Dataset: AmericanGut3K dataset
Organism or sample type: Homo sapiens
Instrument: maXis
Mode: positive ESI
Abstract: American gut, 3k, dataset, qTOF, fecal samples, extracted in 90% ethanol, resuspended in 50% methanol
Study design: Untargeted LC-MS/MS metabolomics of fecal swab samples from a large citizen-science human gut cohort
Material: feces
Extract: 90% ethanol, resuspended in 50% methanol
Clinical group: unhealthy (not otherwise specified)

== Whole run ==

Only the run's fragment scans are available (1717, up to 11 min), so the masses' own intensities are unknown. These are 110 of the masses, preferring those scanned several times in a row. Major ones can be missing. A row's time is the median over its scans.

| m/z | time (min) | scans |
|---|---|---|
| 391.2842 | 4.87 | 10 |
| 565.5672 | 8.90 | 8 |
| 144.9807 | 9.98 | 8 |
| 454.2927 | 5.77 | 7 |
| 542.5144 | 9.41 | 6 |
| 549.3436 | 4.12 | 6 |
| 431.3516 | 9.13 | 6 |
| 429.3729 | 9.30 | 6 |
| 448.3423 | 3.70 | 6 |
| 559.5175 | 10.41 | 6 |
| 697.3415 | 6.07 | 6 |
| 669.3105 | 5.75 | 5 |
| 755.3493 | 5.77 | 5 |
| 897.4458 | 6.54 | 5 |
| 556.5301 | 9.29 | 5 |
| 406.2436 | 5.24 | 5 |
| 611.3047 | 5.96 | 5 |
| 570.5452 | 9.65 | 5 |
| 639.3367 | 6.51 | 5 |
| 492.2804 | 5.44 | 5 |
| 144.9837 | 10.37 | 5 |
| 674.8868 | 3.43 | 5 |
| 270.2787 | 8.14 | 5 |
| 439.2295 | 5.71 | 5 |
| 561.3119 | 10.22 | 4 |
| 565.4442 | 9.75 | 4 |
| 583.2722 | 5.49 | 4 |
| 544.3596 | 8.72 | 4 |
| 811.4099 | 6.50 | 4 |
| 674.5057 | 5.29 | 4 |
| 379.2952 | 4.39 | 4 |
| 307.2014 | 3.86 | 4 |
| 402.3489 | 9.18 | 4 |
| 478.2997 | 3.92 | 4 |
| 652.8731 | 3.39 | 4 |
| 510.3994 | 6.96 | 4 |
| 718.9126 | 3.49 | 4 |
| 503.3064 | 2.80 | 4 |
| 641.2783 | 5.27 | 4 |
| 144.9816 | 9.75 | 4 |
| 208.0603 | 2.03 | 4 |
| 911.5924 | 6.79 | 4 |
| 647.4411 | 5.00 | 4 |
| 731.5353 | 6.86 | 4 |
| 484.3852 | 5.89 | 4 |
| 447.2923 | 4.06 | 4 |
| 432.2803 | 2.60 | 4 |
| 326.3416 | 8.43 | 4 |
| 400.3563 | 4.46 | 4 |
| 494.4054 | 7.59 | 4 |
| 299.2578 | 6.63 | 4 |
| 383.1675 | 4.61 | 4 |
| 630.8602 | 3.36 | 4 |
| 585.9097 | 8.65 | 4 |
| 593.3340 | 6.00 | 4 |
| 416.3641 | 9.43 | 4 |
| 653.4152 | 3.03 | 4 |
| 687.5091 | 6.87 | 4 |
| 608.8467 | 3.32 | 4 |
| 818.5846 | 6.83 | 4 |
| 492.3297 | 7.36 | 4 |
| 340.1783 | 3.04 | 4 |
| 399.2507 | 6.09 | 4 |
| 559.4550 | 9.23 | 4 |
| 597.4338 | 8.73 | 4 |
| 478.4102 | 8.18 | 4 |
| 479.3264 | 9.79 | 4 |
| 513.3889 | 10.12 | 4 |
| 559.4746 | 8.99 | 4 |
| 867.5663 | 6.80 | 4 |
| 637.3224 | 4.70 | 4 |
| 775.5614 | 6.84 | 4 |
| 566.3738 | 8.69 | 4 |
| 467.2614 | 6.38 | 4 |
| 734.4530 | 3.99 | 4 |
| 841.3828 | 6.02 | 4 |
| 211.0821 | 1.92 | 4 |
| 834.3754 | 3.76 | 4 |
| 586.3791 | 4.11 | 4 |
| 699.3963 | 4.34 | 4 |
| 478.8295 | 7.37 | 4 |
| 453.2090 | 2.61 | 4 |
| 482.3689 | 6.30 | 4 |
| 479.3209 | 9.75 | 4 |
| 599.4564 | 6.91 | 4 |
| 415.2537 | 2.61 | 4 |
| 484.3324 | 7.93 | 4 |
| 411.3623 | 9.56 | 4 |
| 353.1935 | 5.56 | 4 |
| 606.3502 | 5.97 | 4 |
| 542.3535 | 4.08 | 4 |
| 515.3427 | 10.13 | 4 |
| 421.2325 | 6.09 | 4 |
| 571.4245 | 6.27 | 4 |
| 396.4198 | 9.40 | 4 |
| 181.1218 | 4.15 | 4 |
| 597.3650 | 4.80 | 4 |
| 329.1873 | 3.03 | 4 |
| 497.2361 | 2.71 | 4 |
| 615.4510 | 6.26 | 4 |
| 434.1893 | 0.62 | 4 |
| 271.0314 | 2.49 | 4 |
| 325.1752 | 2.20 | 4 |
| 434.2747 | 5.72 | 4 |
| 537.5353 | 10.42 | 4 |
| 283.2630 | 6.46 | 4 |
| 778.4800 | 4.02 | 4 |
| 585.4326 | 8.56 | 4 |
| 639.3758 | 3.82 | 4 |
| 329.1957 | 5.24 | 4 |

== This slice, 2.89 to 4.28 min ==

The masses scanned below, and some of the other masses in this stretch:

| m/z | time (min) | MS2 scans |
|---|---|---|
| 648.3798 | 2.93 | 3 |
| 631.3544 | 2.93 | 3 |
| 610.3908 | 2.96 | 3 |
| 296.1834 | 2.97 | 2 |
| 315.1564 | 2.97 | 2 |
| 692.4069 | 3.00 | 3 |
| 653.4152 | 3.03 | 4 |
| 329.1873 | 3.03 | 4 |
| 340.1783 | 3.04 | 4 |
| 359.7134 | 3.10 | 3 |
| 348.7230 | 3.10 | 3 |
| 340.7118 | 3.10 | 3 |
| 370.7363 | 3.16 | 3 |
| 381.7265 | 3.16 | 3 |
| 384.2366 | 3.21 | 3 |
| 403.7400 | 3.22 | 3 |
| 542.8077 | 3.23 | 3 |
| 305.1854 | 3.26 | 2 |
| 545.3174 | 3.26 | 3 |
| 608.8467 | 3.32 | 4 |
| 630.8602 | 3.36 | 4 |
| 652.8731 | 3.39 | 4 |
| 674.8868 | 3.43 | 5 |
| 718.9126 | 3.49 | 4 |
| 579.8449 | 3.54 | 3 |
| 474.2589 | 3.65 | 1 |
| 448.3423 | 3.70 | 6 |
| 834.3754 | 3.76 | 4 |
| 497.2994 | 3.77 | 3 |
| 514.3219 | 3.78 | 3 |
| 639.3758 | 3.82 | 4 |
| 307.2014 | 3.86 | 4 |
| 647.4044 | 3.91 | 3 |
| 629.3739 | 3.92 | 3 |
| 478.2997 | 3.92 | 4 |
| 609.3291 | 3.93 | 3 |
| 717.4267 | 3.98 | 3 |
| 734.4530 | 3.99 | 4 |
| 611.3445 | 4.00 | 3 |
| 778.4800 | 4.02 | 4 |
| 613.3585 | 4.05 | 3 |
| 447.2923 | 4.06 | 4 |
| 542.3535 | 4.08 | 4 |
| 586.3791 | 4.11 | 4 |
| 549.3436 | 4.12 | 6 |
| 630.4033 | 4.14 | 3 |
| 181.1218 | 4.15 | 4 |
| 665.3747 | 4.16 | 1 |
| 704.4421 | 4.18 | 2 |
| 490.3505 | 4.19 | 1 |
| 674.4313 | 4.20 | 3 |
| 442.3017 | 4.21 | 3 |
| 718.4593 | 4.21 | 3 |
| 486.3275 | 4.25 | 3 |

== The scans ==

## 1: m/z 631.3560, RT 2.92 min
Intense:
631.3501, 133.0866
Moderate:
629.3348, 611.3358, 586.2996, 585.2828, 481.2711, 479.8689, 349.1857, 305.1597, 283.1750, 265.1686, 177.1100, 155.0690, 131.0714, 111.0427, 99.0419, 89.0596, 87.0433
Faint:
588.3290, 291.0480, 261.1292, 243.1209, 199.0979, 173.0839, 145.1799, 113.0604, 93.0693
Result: Ion formula probably C28H55O15+. A better scan would help confirm this. Estimated probability 0.66.
Chance of each structure for C28H54O15 [M+H]+: CC(=O)OCCOCCOCCOCCOCCOCCOCCOCCOCCOCCOCCOCCOC(C)=O 0.10; COC(=O)CCOCCOCCOCCOCCOCCOCCOCCOCCOCCOCCOCCOC(C)=O 0.07; COC(=O)CCOCCOCCOCCOCCOCCOCCOCCOCCOCCOCCOCCC(=O)OC 0.06; COCC(OC)C(OC1OC(COC2OC(COC)C(OC)C(OC)C2OC)C(OC)C(OC)C1OC)C(COC)OC 0.06; O=C(O)CCCCC(=O)OCCOCCOCCOCCOCCOCCOCCOCCOCCOCCOCCO 0.05; not listed 0.66
Peaks: 87.0433: C4H7O2+; 89.0596: C4H9O2+; 93.0693: C7H9+; 113.0604: C6H9O2+; 133.0866: C6H13O3+; 155.0690: C8H11O3+; 243.1209: C12H19O5+; 283.1750: C12H27O7+; 291.0480: C14H11O7+; 305.1597: C14H25O7+; 349.1857: C16H29O8+; 631.3501: C28H55O15+ precursor

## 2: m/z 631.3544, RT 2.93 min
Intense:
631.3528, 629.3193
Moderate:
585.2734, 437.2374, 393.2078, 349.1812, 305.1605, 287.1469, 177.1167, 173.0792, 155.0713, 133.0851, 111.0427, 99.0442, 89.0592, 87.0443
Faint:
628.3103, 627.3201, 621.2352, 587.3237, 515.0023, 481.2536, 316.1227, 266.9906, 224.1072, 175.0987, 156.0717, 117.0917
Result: Ion formula probably C28H55O15+.

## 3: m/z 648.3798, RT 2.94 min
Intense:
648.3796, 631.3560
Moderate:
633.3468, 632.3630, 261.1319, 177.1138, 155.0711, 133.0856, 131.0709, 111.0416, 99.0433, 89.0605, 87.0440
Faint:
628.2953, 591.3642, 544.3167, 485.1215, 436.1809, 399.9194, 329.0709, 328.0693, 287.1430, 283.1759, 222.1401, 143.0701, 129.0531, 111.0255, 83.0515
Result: C28H58NO15+; most likely C28H54O15 as [M+NH4]+. No structure assigned. Estimated probability 0.89.
Chance of each structure for C28H54O15 [M+NH4]+: OCCOCCOCCOCCOCCOCCOC1COC2C(OCCOCCOCCOCCOCCO)COC12 (in silico) 0.08; O=C(O)CCCCC(=O)OCCOCCOCCOCCOCCOCCOCCOCCOCCOCCOCCO 0.05; not listed 0.87
Peaks: 87.0440: C4H7O2+; 89.0605: C4H9O2+; 99.0433: C5H7O2+; 131.0709: C6H11O3+; 133.0856: C6H13O3+; 143.0701: C7H11O3+; 177.1138: C11H15NO+•; 261.1319: C12H21O6+; 283.1759: C12H27O7+; 287.1430: C21H19O+; 329.0709: C10H17O12+; 631.3560: C28H55O15+; 648.3796: C28H58NO15+ precursor

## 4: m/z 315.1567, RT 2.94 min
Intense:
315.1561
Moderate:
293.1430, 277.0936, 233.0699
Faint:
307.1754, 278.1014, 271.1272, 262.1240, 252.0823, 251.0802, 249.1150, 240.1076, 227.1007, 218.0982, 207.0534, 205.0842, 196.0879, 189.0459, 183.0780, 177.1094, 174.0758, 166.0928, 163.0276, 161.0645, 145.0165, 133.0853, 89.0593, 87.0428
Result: Ion formula probably C19H23O4+. A better scan would help confirm this.

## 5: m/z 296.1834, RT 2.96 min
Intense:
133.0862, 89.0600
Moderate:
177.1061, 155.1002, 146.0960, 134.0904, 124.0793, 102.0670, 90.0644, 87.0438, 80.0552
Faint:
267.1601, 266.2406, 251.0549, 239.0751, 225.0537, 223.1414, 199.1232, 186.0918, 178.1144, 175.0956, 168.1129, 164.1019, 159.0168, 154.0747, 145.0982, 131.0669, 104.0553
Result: C16H26NO4+; most likely C16H25NO4 as [M+H]+. No structure assigned. A better scan would help confirm this. Estimated probability 0.71.
Peaks: 87.0438: C4H7O2+; 146.0960: C10H12N+

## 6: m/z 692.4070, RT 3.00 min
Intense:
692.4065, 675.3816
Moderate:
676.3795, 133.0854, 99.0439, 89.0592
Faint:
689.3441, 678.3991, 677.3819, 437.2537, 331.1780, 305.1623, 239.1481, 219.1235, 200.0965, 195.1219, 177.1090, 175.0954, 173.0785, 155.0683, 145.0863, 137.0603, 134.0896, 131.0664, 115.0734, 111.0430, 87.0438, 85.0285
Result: C30H62NO16+; most likely C30H58O16 as [M+NH4]+. No structure assigned. Estimated probability 0.89.
Chance of each structure for C30H58O16 [M+NH4]+: OCCOCCOCCOCCOCCOCCOC1COC2C(OCCOCCOCCOCCOCCOCCO)COC12 (in silico) 0.08; O=C(O)CCCCC(=O)OCCOCCOCCOCCOCCOCCOCCOCCOCCOCCOCCOCCO 0.04; O=C(CCCCC(=O)OCCOCCOCCOCCOCCOCCO)OCCOCCOCCOCCOCCOCCO (in silico) 0.03; not listed 0.85
Peaks: 87.0438: C4H7O2+; 89.0592: C4H9O2+; 99.0439: C5H7O2+; 111.0430: C6H7O2+; 133.0854: C6H13O3+; 137.0603: C8H9O2+; 145.0863: C7H13O3+; 175.0954: C8H15O4+; 195.1219: C8H19O5+; 675.3816: C30H59O16+; 692.4065: C30H62NO16+ precursor

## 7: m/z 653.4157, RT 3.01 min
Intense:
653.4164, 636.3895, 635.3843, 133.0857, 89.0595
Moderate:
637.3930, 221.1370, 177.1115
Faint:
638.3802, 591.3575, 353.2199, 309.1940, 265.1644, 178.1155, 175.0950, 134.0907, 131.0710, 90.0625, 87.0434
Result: Low-mass fragments fit 89.0595 C4H9O2+, 87.0434 C4H7O2+. Often a marker: 89.0595 (polyethylene glycol unit); isomers are possible.

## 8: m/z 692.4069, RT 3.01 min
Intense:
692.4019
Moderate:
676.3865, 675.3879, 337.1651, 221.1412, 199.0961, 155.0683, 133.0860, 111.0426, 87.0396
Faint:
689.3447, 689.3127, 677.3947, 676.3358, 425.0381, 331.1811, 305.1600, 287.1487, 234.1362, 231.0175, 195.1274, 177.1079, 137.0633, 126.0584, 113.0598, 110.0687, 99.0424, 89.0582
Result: Composition C30H62NO16+; not identified further. A better scan would help confirm this.

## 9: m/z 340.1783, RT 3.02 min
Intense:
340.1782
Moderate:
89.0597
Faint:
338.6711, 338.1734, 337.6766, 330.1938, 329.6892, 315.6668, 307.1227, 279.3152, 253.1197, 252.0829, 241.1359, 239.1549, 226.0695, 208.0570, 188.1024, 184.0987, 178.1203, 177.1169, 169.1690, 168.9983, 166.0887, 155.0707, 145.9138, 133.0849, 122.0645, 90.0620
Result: Low-mass fragments fit 169.1690 C10H21N2+, 89.0597 C4H9O2+. Often a marker: 89.0597 (polyethylene glycol unit); isomers are possible.

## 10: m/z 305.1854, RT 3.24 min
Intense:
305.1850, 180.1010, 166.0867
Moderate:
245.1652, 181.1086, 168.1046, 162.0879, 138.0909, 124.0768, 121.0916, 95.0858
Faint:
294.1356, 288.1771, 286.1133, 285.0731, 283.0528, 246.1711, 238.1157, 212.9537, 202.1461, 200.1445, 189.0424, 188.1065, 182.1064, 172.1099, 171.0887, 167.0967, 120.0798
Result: Composition C17H25N2O3+; not identified further. Estimated probability 0.98.
Peaks: 95.0858: C7H11+; 120.0798: C8H10N+; 138.0909: C8H12NO+; 166.0867: C9H12NO2+; 180.1010: C10H14NO2+; 245.1652: C15H21N2O+; 305.1850: C17H25N2O3+ precursor

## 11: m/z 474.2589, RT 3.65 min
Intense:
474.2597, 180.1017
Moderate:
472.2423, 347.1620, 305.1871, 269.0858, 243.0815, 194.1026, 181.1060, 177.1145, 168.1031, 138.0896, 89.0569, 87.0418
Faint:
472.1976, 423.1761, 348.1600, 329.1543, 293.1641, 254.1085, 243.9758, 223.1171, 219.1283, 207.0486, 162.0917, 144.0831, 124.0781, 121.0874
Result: Formula candidates: C21H42NNaO7P+, score 0.33.

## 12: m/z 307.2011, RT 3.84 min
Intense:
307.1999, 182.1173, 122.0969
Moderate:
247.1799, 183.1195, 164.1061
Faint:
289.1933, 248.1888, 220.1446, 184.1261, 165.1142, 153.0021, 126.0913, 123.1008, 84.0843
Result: Ion formula probably C17H27N2O3+. Estimated probability 0.51.
Peaks: 122.0969: C8H12N+; 164.1061: C10H14NO+; 182.1173: C10H16NO2+; 247.1799: C15H23N2O+; 307.1999: C17H27N2O3+ precursor

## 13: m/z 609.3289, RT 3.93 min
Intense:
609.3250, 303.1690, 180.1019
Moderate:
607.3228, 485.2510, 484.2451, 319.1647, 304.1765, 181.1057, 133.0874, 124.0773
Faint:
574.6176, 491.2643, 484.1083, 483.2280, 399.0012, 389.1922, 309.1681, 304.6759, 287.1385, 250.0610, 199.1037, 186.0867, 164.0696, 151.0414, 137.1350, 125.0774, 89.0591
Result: C33H45N4O7+; most likely C33H44N4O7 as [M+H]+. No structure assigned. Estimated probability 0.92.
Chance of each structure for C33H44N4O7 [M+H]+: CCC1=C(C)C(Cc2[nH]c(Cc3[nH]c(CC4NC(=O)C(C)=C4CCO)c(C)c3CCC(=O)O)c(CCC(=O)O)c2C)NC1=O 0.12; CCC1C(=O)NC(Cc2[nH]c(Cc3[nH]c(C=C4NC(=O)C(C)C4CC)c(C)c3CCC(=O)O)c(CCC(=O)O)c2C)C1=CO 0.03; not listed 0.85
Peaks: 164.0696: C9H10NO2+; 180.1019: C10H14NO2+; 303.1690: C17H23N2O3+; 304.1765: C14H26NO6+; 319.1647: C17H23N2O4+; 485.2510: C28H37O7+; 609.3250: C33H45N4O7+ precursor

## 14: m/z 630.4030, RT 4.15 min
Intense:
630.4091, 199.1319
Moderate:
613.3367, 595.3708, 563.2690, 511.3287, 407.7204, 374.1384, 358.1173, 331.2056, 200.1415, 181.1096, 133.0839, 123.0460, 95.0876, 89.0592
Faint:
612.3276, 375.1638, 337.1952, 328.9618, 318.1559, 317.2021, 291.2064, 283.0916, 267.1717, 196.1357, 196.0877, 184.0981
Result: C29H60NO13+; most likely C29H56O13 as [M+NH4]+. No structure assigned. A better scan would help confirm this. Estimated probability 0.76.
Peaks: 89.0592: C4H9O2+; 199.1319: C11H19O3+; 318.1559: C14H24NO7+; 331.2056: C24H27O+; 337.1952: C26H25+; 511.3287: C28H47O8+; 595.3708: C29H55O12+; 630.4091: C29H60NO13+ precursor

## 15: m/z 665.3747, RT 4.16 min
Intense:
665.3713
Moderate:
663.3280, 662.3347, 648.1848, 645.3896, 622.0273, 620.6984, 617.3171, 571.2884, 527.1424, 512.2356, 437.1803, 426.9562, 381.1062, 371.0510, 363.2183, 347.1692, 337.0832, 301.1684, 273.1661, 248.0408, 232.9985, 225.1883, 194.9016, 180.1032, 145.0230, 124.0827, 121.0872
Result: Ion formula probably C32H57O14+. A better scan would help confirm this.

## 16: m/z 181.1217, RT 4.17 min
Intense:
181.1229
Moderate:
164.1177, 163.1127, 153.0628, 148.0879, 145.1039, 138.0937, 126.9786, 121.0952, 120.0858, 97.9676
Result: C11H17O2+; most likely C11H16O2 as [M+H]+. No structure assigned.

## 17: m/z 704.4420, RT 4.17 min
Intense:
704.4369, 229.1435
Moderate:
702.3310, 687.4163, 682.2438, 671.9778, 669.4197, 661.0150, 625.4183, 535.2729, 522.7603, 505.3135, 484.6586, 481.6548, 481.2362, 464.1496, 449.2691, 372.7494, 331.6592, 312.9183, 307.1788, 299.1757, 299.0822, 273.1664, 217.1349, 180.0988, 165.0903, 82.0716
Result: C32H66NO15+; most likely C32H62O15 as [M+NH4]+. No structure assigned. A better scan would help confirm this. Estimated probability 0.87.
Chance of each structure for C32H62O15 [M+NH4]+: O=C(O)CCCCCCCCC(=O)OCCOCCOCCOCCOCCOCCOCCOCCOCCOCCOCCO (in silico) 0.10; O=C(CCCCCCCCC(=O)OCCOCCOCCOCCOCCOCCO)OCCOCCOCCOCCOCCO (in silico) 0.03; not listed 0.87
Peaks: 165.0903: C10H13O2+; 229.1435: C12H21O4+; 625.4183: C31H61O12+; 687.4163: C32H63O15+; 704.4369: C32H66NO15+ precursor

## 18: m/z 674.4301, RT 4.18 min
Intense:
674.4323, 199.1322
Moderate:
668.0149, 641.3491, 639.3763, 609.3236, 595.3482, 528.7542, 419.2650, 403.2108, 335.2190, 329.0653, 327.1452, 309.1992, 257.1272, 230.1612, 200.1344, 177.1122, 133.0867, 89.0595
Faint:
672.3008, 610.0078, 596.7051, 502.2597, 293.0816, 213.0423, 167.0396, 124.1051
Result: C31H64NO14+; most likely C31H60O14 as [M+NH4]+. No structure assigned. A better scan would help confirm this. Estimated probability 0.71.
Peaks: 89.0595: C4H9O2+; 133.0867: C6H13O3+; 177.1122: C8H17O4+; 199.1322: C11H19O3+; 293.0816: C18H13O4+; 335.2190: C20H31O4+; 674.4323: C31H64NO14+ precursor

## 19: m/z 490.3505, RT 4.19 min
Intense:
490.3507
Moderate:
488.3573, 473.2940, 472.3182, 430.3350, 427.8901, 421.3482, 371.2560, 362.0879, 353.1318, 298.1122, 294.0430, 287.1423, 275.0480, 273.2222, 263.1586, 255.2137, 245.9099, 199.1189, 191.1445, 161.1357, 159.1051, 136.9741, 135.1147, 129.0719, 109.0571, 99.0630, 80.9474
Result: Composition C29H48NO5+; not identified further. A better scan would help confirm this.

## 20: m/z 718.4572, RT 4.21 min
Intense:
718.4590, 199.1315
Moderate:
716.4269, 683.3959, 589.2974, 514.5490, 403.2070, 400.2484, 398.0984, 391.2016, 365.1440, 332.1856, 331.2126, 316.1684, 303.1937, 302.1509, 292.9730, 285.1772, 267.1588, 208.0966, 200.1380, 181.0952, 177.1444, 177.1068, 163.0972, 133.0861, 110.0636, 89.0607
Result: Ion formula probably C33H68NO15+. A better scan would help confirm this. Estimated probability 0.81.
Peaks: 133.0861: C6H13O3+; 199.1315: C11H19O3+; 208.0966: C11H14NO3+; 267.1588: C15H23O4+; 303.1937: C19H27O3+; 316.1684: C22H22NO+; 331.2126: C17H31O6+; 332.1856: C19H26NO4+; 365.1440: C15H25O10+; 718.4590: C33H68NO15+ precursor

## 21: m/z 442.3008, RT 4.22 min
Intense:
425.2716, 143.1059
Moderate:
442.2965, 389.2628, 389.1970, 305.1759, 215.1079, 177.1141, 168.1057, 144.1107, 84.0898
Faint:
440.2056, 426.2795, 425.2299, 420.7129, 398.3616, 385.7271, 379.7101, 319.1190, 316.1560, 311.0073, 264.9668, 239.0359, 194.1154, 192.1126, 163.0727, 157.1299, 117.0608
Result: Likely CCCCCC(=O)OCCOCCOCCOCCOCCOCCOCCO (C20H40O9, [M+NH4]+). A better scan would help confirm this. Estimated probability 0.70.
Chance of each structure for C20H40O9 [M+NH4]+: CCCCCC(=O)OCCOCCOCCOCCOCCOCCOCCO 0.70; not listed 0.30
Peaks: 143.1059: C8H15O2+; 425.2716: C20H41O9+; 442.2965: C20H44NO9+ precursor

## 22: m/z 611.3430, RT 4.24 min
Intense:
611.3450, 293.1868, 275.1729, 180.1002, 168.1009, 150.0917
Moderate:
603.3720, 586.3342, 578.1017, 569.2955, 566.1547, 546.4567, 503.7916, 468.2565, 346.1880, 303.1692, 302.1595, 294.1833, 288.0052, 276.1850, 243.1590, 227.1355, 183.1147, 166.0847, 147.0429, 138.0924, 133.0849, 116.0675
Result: C33H47N4O7+; most likely C33H46N4O7 as [M+H]+. No structure assigned. A better scan would help confirm this. Estimated probability 0.78.
Peaks: 147.0429: C9H7O2+; 150.0917: C9H12NO+; 166.0847: C7H10N4O+•; 168.1009: C9H14NO2+; 180.1002: C8H12N4O+•; 227.1355: C6H19N4O5+; 276.1850: C21H24+•; 293.1868: C16H25N2O3+; 302.1595: C14H24NO6+; 303.1692: C17H23N2O3+; 468.2565: C22H36N4O7+•; 569.2955: C30H41N4O7+; 611.3450: C33H47N4O7+ precursor

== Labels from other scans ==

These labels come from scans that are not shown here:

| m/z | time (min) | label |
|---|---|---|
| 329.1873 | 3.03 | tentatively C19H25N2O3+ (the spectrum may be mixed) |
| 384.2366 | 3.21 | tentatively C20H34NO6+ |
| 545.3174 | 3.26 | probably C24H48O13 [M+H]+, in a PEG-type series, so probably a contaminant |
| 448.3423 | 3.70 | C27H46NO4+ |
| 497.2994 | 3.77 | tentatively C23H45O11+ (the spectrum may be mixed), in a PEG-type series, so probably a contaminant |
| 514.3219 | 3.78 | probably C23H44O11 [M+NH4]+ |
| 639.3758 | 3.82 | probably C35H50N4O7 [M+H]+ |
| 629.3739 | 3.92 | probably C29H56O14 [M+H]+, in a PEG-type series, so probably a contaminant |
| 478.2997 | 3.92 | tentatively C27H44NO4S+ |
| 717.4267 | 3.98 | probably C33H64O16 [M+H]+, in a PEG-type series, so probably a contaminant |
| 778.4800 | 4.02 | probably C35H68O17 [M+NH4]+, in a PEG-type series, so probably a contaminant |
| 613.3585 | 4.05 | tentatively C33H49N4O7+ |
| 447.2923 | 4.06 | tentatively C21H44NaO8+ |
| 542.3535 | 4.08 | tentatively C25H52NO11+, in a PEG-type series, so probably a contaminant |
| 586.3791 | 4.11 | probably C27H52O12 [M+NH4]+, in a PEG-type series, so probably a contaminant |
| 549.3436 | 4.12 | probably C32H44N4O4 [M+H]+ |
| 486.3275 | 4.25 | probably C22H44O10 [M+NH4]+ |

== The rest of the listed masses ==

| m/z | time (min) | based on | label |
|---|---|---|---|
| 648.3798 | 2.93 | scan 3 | probably C28H54O15 [M+NH4]+, in a PEG-type series, so probably a contaminant |
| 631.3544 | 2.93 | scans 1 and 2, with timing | probably [M+H]+ of the molecule that gives 648.3798 (C28H54O15), in a PEG-type series, so probably a contaminant |
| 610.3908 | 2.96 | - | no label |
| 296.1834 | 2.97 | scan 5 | probably C16H25NO4 [M+H]+ |
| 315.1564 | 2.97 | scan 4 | tentatively C19H23O4+ |
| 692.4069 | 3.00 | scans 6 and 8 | probably C30H58O16 [M+NH4]+, in a PEG-type series, so probably a contaminant |
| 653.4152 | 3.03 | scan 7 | no label |
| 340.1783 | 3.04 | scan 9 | no label |
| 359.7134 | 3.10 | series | probably a PEG-type polymer or detergent, one of a series with steps of C2H4O |
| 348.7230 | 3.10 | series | probably a PEG-type polymer or detergent, one of a series with steps of C2H4O |
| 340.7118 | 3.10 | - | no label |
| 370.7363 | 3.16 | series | probably a PEG-type polymer or detergent, one of a series with steps of C2H4O |
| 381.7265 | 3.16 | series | probably a PEG-type polymer or detergent, one of a series with steps of C2H4O |
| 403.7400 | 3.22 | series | probably a PEG-type polymer or detergent, one of a series with steps of C2H4O |
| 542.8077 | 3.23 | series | probably a PEG-type polymer or detergent, one of a series with steps of C2H4O |
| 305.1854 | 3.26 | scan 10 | C17H25N2O3+ |
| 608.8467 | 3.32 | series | probably a PEG-type polymer or detergent, one of a series with steps of C2H4O |
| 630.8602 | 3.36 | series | probably a PEG-type polymer or detergent, one of a series with steps of C2H4O |
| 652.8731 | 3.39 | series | probably a PEG-type polymer or detergent, one of a series with steps of C2H4O |
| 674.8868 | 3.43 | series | probably a PEG-type polymer or detergent, one of a series with steps of C2H4O |
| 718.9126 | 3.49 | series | probably a PEG-type polymer or detergent, one of a series with steps of C2H4O |
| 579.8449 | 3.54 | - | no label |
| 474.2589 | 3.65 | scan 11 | no label |
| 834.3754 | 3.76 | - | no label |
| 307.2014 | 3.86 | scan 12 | tentatively C17H27N2O3+ |
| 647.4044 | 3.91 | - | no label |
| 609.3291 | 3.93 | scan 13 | probably C33H44N4O7 [M+H]+ |
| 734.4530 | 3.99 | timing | probably [M+NH4]+ of the molecule that gives 717.4267 (C33H64O16), in a PEG-type series, so probably a contaminant |
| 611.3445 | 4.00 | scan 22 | probably C33H46N4O7 [M+H]+ |
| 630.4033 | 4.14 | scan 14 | probably C29H56O13 [M+NH4]+, in a PEG-type series, so probably a contaminant |
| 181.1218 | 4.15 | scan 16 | probably C11H16O2 [M+H]+ |
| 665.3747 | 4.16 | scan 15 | tentatively C32H57O14+ |
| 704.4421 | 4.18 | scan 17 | probably C32H62O15 [M+NH4]+ |
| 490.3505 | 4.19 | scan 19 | probably C29H48NO5+ |
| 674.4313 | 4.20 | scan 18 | probably C31H60O14 [M+NH4]+, in a PEG-type series, so probably a contaminant |
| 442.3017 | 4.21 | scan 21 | likely CCCCCC(=O)OCCOCCOCCOCCOCCOCCOCCO, C20H40O9 [M+NH4]+, usually a lab contaminant |
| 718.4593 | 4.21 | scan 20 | tentatively C33H68NO15+, in a PEG-type series, so probably a contaminant |

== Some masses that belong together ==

- At 2.93 min, 2 masses probably come from one molecule, C28H54O15, in a PEG-type series, so probably a contaminant: 648.3798 [M+NH4]+ and 631.3544 [M+H]+.
- At 3.98 min, 2 masses probably come from one molecule, C33H64O16, in a PEG-type series, so probably a contaminant: 717.4267 [M+H]+ and 734.4530 [M+NH4]+.